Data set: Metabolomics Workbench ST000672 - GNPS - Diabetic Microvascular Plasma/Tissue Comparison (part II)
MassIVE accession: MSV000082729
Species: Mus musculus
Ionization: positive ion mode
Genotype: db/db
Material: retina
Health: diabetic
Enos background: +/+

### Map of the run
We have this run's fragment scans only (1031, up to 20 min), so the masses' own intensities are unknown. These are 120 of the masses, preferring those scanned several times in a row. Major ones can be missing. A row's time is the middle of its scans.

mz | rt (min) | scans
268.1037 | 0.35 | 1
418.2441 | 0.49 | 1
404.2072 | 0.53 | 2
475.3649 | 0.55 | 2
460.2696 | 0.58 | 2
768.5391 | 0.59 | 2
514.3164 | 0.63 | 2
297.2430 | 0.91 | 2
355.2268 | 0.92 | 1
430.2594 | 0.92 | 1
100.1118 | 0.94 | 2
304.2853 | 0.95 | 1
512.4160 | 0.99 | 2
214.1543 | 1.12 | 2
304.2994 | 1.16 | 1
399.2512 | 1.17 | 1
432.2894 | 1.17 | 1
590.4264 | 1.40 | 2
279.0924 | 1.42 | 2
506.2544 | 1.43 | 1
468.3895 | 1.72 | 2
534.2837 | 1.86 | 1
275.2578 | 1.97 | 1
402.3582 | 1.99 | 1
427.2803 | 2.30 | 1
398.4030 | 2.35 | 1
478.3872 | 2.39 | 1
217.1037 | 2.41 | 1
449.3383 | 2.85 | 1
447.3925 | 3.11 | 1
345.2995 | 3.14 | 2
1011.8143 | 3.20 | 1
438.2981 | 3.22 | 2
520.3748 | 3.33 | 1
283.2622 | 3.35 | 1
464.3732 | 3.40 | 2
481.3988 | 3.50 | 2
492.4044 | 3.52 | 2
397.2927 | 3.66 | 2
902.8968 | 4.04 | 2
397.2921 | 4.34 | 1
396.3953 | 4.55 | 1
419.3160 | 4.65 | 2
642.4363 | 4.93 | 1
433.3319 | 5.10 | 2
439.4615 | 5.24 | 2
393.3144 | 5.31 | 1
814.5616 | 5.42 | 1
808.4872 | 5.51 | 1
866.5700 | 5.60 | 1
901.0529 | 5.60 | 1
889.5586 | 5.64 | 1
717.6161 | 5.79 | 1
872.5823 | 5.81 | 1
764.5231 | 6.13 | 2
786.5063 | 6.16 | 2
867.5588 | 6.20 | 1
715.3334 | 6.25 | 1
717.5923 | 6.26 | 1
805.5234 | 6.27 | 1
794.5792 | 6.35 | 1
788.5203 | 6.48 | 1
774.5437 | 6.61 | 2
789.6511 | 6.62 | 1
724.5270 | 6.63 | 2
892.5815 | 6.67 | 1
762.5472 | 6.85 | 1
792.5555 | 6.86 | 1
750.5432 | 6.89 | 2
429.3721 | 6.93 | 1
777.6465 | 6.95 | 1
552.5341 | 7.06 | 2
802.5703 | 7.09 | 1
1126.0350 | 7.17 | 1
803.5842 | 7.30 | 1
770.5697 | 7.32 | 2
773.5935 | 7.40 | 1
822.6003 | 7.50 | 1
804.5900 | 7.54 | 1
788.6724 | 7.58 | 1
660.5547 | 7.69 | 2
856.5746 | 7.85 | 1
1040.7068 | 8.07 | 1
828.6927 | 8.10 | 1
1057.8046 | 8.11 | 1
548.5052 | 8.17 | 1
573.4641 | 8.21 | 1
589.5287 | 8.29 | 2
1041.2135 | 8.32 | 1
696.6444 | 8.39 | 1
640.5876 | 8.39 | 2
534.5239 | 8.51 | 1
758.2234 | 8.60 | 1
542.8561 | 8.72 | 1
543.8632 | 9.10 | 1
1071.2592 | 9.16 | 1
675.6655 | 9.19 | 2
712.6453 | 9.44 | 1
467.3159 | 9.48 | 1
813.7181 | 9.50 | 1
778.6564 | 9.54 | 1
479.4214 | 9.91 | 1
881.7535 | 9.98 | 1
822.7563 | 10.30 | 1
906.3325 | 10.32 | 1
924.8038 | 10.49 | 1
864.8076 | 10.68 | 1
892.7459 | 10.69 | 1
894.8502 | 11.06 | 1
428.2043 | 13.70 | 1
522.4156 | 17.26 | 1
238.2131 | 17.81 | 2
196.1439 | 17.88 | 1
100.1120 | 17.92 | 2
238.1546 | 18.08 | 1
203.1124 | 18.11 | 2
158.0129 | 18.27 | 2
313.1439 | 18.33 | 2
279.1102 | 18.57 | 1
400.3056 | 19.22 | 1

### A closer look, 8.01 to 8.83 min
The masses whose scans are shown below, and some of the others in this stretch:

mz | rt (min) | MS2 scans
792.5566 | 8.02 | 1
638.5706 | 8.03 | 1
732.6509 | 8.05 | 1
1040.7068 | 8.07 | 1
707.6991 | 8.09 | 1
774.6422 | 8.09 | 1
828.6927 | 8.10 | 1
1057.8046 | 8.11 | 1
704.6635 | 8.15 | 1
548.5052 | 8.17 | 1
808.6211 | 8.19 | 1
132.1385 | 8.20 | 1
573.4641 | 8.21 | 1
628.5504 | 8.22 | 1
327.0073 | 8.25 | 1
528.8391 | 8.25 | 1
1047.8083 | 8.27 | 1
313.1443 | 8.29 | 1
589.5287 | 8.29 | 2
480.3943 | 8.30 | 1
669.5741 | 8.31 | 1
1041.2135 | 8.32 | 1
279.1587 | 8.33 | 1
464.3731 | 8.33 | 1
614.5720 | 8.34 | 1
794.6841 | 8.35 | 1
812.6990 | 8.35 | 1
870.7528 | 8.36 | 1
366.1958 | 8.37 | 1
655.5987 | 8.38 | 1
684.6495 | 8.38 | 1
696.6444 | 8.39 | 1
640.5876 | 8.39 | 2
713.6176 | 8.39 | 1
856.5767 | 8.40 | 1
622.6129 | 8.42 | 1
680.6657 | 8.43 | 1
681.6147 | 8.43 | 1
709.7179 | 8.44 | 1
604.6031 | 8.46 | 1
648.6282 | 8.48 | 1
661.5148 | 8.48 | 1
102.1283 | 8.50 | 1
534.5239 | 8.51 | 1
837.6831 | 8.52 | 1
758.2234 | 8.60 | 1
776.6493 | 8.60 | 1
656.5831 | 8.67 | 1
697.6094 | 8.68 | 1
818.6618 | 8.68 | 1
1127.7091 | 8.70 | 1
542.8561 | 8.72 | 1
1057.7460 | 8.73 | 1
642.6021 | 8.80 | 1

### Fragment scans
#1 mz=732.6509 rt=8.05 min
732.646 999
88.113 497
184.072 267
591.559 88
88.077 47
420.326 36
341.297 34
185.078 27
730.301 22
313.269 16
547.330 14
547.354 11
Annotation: Fragments with one fitting formula: 88.113 C5H14N+, 88.077 C4H10NO+.

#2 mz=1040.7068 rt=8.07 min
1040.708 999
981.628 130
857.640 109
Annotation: A weak lead: PC 54:12, C62H100NO8P, [M+Na]+. (p = 0.56).
Peak formulas, by exact mass:
- m/z 1040.708 C62H100NNaO8P+ (precursor)
- m/z 981.628 C59H91NaO8P+ loss of C3H9N

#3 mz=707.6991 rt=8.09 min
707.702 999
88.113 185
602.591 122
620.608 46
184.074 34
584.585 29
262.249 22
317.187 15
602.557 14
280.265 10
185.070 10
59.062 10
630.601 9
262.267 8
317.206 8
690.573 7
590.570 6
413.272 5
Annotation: Fragments with one fitting formula: 88.113 C5H14N+, 59.062 C2H7N2+.

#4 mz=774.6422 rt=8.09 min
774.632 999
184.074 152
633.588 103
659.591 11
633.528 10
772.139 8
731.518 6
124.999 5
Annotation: ether phosphatidylcholine; PC O-36:1; C44H88NO7P; [M+H]+. Sum composition; the individual chains are not resolved.
Peak formulas, by exact mass:
- m/z 774.632 C44H89NO7P+ (precursor)
- m/z 633.588 C41H77O4+
- m/z 633.528 C36H74O6P+ loss of C8H15NO
- m/z 184.074 C5H15NO4P+

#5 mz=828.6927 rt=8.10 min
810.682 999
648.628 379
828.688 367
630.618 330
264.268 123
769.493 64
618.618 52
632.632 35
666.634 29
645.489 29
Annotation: C48H94NO9+; most likely C48H93NO9 as [M+H]+. No structure assigned. (p = 1.00). Class: Sphingolipids.
Peak formulas, by exact mass:
- m/z 828.688 C48H94NO9+ (precursor)
- m/z 810.682 C48H92NO8+ loss of H2O
- m/z 648.628 C42H82NO3+ loss of C6H12O6
- m/z 630.618 C42H80NO2+ loss of C6H14O7
- m/z 618.618 C41H80NO2+
- m/z 264.268 C18H34N+

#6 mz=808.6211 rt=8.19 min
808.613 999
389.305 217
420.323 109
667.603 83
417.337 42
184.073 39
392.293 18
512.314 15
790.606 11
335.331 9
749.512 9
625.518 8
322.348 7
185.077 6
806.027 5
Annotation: The ion is best explained as C47H87NO7P+.
Peak formulas, by exact mass:
- m/z 790.606 C47H85NO6P+ loss of H2O
- m/z 667.603 C45H79O3+ loss of C2H8NO4P
- m/z 512.314 C27H47NO6P+
- m/z 420.323 C22H47NO4P+
- m/z 417.337 C27H45O3+
- m/z 389.305 C25H41O3+
- m/z 335.331 C23H43O+
- m/z 184.073 C5H15NO4P+

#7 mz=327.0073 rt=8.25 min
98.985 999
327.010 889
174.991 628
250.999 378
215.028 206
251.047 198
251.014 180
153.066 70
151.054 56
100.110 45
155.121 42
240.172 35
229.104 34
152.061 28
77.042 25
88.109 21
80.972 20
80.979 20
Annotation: C9H19Cl3O4P+; most likely C9H18Cl3O4P as [M+H]+. No structure assigned.

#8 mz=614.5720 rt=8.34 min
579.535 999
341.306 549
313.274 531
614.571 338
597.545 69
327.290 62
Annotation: Level 3: DG 16:0_18:0 | C37H72O5 | [M+NH4]+.
Peak formulas, by exact mass:
- m/z 614.571 C37H76NO5+ (precursor)
- m/z 597.545 C37H73O5+ loss of NH3
- m/z 579.535 C37H71O4+ loss of H2O + NH3
- m/z 341.306 C21H41O3+
- m/z 327.290 C20H39O3+
- m/z 313.274 C19H37O3+

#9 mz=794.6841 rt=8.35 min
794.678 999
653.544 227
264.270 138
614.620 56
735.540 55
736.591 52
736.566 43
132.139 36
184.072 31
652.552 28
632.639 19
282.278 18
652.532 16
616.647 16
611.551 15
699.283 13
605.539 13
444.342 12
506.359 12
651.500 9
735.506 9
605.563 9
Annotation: Precursor loses C6H12O6 to 614.620. Fragments with one fitting formula: 132.139 C7H18NO+.

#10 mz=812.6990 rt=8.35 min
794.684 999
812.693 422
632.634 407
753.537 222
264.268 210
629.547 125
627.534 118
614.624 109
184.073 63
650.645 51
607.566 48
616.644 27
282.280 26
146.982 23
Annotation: Composition C48H94NO8+; not identified further. (p = 1.00).
Peak formulas, by exact mass:
- m/z 812.693 C48H94NO8+ (precursor)
- m/z 794.684 C48H92NO7+ loss of H2O
- m/z 650.645 C42H84NO3+ loss of C6H10O5
- m/z 632.634 C42H82NO2+ loss of C6H12O6
- m/z 614.624 C42H80NO+ loss of C6H14O7
- m/z 607.566 C39H75O4+
- m/z 264.268 C18H34N+

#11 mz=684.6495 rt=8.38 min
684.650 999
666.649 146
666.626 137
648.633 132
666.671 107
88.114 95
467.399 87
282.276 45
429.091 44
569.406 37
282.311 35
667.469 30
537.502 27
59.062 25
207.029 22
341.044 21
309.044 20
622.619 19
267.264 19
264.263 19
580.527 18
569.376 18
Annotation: Ion formula probably C42H86NO5+.

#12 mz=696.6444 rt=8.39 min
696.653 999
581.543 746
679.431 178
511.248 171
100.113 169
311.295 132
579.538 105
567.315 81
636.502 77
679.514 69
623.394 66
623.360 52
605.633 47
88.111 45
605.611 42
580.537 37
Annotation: Ion formula probably C43H86NO5+. A better scan would help confirm this. (p = 0.73).
Peak formulas, by exact mass:
- m/z 696.653 C43H86NO5+ (precursor)
- m/z 579.538 C37H71O4+ loss of C6H15NO
- m/z 311.295 C20H39O2+
- m/z 100.113 C6H14N+
- m/z 88.111 C5H14N+

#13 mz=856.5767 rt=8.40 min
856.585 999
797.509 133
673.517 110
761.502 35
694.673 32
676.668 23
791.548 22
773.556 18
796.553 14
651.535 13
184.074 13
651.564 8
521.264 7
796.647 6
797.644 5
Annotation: C48H84NNaO8P+; most likely C48H84NO8P as [M+Na]+. No structure assigned. (p = 0.83). Class: Glycerophospholipids.
Peak formulas, by exact mass:
- m/z 856.585 C48H84NNaO8P+ (precursor)
- m/z 797.509 C45H75NaO8P+ loss of C3H9N

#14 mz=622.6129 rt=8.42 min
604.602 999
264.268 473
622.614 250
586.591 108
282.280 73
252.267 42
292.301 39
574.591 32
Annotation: The fragments point to ceramide: Cer 18:1;O2/22:0, C40H79NO3, [M+H]+. Double-bond positions are not determined.
Peak formulas, by exact mass:
- m/z 622.614 C40H80NO3+ (precursor)
- m/z 604.602 C40H78NO2+ loss of H2O
- m/z 586.591 C40H76NO+ loss of 2 H2O
- m/z 282.280 C18H36NO+
- m/z 264.268 C18H34N+
- m/z 252.267 C17H34N+

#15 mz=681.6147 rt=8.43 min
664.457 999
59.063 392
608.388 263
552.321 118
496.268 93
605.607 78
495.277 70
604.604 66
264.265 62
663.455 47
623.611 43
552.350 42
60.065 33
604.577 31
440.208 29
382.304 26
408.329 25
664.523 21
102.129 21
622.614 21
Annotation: Composition C41H81N2O5+; not identified further. Another ion of the same compound would help confirm this.

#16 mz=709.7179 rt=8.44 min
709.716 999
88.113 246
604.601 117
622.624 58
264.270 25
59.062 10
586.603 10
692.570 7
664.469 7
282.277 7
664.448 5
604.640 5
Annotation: Formula candidates: C45H93N2O3+, score 0.21. Fragments with one fitting formula: 88.113 C5H14N+.

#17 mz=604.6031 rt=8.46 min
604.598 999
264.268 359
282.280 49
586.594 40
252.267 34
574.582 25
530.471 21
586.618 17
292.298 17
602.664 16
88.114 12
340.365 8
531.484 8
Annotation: Elutes with scan 14, and the two masses fit one molecule, C40H79NO3, as [M+H]+ there and [M+H-H2O]+ here. So this ion is probably C40H78NO2+.
Peak formulas, by exact mass:
- m/z 604.598 C40H78NO2+ (precursor)
- m/z 586.594 C40H76NO+ loss of H2O
- m/z 292.298 C20H38N+
- m/z 282.280 C18H36NO+
- m/z 264.268 C18H34N+

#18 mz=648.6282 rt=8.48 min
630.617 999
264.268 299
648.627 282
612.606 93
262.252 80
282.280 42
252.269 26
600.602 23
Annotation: C42H82NO3+; most likely C42H81NO3 as [M+H]+. No structure assigned. (p = 1.00). Class: Sphingolipids.
Peak formulas, by exact mass:
- m/z 648.627 C42H82NO3+ (precursor)
- m/z 630.617 C42H80NO2+ loss of H2O
- m/z 612.606 C42H78NO+ loss of 2 H2O
- m/z 282.280 C18H36NO+
- m/z 264.268 C18H34N+
- m/z 262.252 C18H32N+

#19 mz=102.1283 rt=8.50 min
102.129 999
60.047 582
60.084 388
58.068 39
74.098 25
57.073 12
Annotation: Ion formula probably C6H16N+.

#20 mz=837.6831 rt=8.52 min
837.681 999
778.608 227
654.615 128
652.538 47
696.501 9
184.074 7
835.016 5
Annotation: Probably SM 42:1;O2, C47H95N2O6P, as [M+Na]+. (p = 0.76).
Peak formulas, by exact mass:
- m/z 837.681 C47H95N2NaO6P+ (precursor)
- m/z 778.608 C44H86NNaO6P+ loss of C3H9N
- m/z 652.538 C37H76NNaO4P+ loss of C10H19NO2

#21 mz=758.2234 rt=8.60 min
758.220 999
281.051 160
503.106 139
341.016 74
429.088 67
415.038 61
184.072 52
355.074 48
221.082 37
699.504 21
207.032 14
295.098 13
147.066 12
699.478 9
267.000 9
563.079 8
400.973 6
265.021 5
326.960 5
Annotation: Likely siloxane background ion. (p = 0.95)

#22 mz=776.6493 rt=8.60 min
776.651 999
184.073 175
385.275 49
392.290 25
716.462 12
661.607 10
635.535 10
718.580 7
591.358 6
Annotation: Level 3: PC O-36:0 | C44H90NO7P | [M+H]+.
Peak formulas, by exact mass:
- m/z 776.651 C44H91NO7P+ (precursor)
- m/z 718.580 C40H81NO7P+ loss of C4H10
- m/z 635.535 C36H76O6P+ loss of C8H15NO
- m/z 392.290 C20H43NO4P+
- m/z 184.073 C5H15NO4P+

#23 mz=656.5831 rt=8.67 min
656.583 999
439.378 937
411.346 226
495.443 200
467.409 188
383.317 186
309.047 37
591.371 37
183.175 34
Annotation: Lipid: TG 36:0 (C39H74O6, [M+NH4]+). Sum composition; the individual chains are not resolved.
Peak formulas, by exact mass:
- m/z 656.583 C39H78NO6+ (precursor)
- m/z 495.443 C31H59O4+ loss of C8H19NO2
- m/z 467.409 C29H55O4+ loss of C10H23NO2
- m/z 439.378 C27H51O4+
- m/z 411.346 C25H47O4+
- m/z 383.317 C23H43O4+

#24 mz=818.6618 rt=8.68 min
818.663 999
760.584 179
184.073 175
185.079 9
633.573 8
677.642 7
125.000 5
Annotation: Level 3: PC 38:0 | C46H92NO8P | [M+H]+.
Peak formulas, by exact mass:
- m/z 818.663 C46H93NO8P+ (precursor)
- m/z 760.584 C42H83NO8P+ loss of C4H10
- m/z 184.073 C5H15NO4P+

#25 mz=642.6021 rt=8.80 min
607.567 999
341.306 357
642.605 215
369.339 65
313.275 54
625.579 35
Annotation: diacylglycerol; DG 18:0_18:0; C39H76O5; [M+NH4]+.
Peak formulas, by exact mass:
- m/z 642.605 C39H80NO5+ (precursor)
- m/z 607.567 C39H75O4+ loss of H2O + NH3
- m/z 369.339 C23H45O3+
- m/z 341.306 C21H41O3+
- m/z 313.275 C19H37O3+

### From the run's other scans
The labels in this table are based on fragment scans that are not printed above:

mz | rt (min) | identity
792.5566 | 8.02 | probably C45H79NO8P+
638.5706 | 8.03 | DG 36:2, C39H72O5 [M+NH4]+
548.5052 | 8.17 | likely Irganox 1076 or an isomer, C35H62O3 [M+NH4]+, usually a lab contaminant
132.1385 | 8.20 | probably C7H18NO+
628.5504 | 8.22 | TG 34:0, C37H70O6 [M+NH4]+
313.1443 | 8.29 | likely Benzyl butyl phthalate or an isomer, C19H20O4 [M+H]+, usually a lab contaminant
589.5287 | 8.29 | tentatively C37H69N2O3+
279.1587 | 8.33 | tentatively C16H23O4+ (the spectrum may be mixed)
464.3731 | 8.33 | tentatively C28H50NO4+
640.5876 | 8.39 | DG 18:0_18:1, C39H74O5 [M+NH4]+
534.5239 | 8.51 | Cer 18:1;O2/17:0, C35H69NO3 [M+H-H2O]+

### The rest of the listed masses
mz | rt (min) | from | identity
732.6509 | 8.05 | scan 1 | unassigned
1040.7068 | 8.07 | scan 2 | tentatively PC 54:12, C62H100NO8P [M+Na]+
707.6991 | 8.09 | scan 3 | unassigned
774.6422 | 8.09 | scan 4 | PC O-36:1, C44H88NO7P [M+H]+
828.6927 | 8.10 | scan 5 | probably C48H93NO9 [M+H]+
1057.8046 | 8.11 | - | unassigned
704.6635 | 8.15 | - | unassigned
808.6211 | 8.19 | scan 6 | C47H87NO7P+
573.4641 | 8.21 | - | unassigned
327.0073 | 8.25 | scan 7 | probably C9H18Cl3O4P [M+H]+
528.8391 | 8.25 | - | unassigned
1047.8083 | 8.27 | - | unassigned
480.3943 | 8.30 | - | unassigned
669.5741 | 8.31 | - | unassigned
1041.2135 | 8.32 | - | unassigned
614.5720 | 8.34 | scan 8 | DG 16:0_18:0, C37H72O5 [M+NH4]+
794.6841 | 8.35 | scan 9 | unassigned
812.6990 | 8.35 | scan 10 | C48H94NO8+
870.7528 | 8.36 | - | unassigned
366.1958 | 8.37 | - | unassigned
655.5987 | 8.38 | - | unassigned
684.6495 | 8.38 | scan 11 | tentatively C42H86NO5+
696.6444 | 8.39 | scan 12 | tentatively C43H86NO5+
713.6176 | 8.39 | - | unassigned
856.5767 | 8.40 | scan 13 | probably C48H84NO8P [M+Na]+
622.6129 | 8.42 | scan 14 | Cer 18:1;O2/22:0, C40H79NO3 [M+H]+
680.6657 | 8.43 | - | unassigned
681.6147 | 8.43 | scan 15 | probably C41H81N2O5+
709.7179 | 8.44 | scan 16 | unassigned
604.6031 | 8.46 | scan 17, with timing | probably [M+H-H2O]+ of the molecule that gives 622.6129 (Cer 18:1;O2/22:0)
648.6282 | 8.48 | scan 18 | probably C42H81NO3 [M+H]+
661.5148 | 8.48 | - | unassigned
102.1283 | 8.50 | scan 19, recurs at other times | tentatively C6H16N+ (perhaps background, or a peak's tail)
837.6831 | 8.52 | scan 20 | likely SM 42:1;O2, C47H95N2O6P [M+Na]+
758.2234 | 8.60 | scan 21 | probably a siloxane background ion
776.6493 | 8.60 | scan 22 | PC O-36:0, C44H90NO7P [M+H]+
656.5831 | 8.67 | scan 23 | TG 36:0, C39H74O6 [M+NH4]+
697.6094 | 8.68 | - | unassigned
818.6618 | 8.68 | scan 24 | PC 38:0, C46H92NO8P [M+H]+
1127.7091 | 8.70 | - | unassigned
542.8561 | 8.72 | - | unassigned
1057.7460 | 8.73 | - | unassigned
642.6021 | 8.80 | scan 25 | DG 18:0_18:0, C39H76O5 [M+NH4]+

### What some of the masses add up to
- At 8.42 min, 2 masses probably come from one molecule, Cer 18:1;O2/22:0 (C40H79NO3): 622.6129 [M+H]+ and 604.6031 [M+H-H2O]+.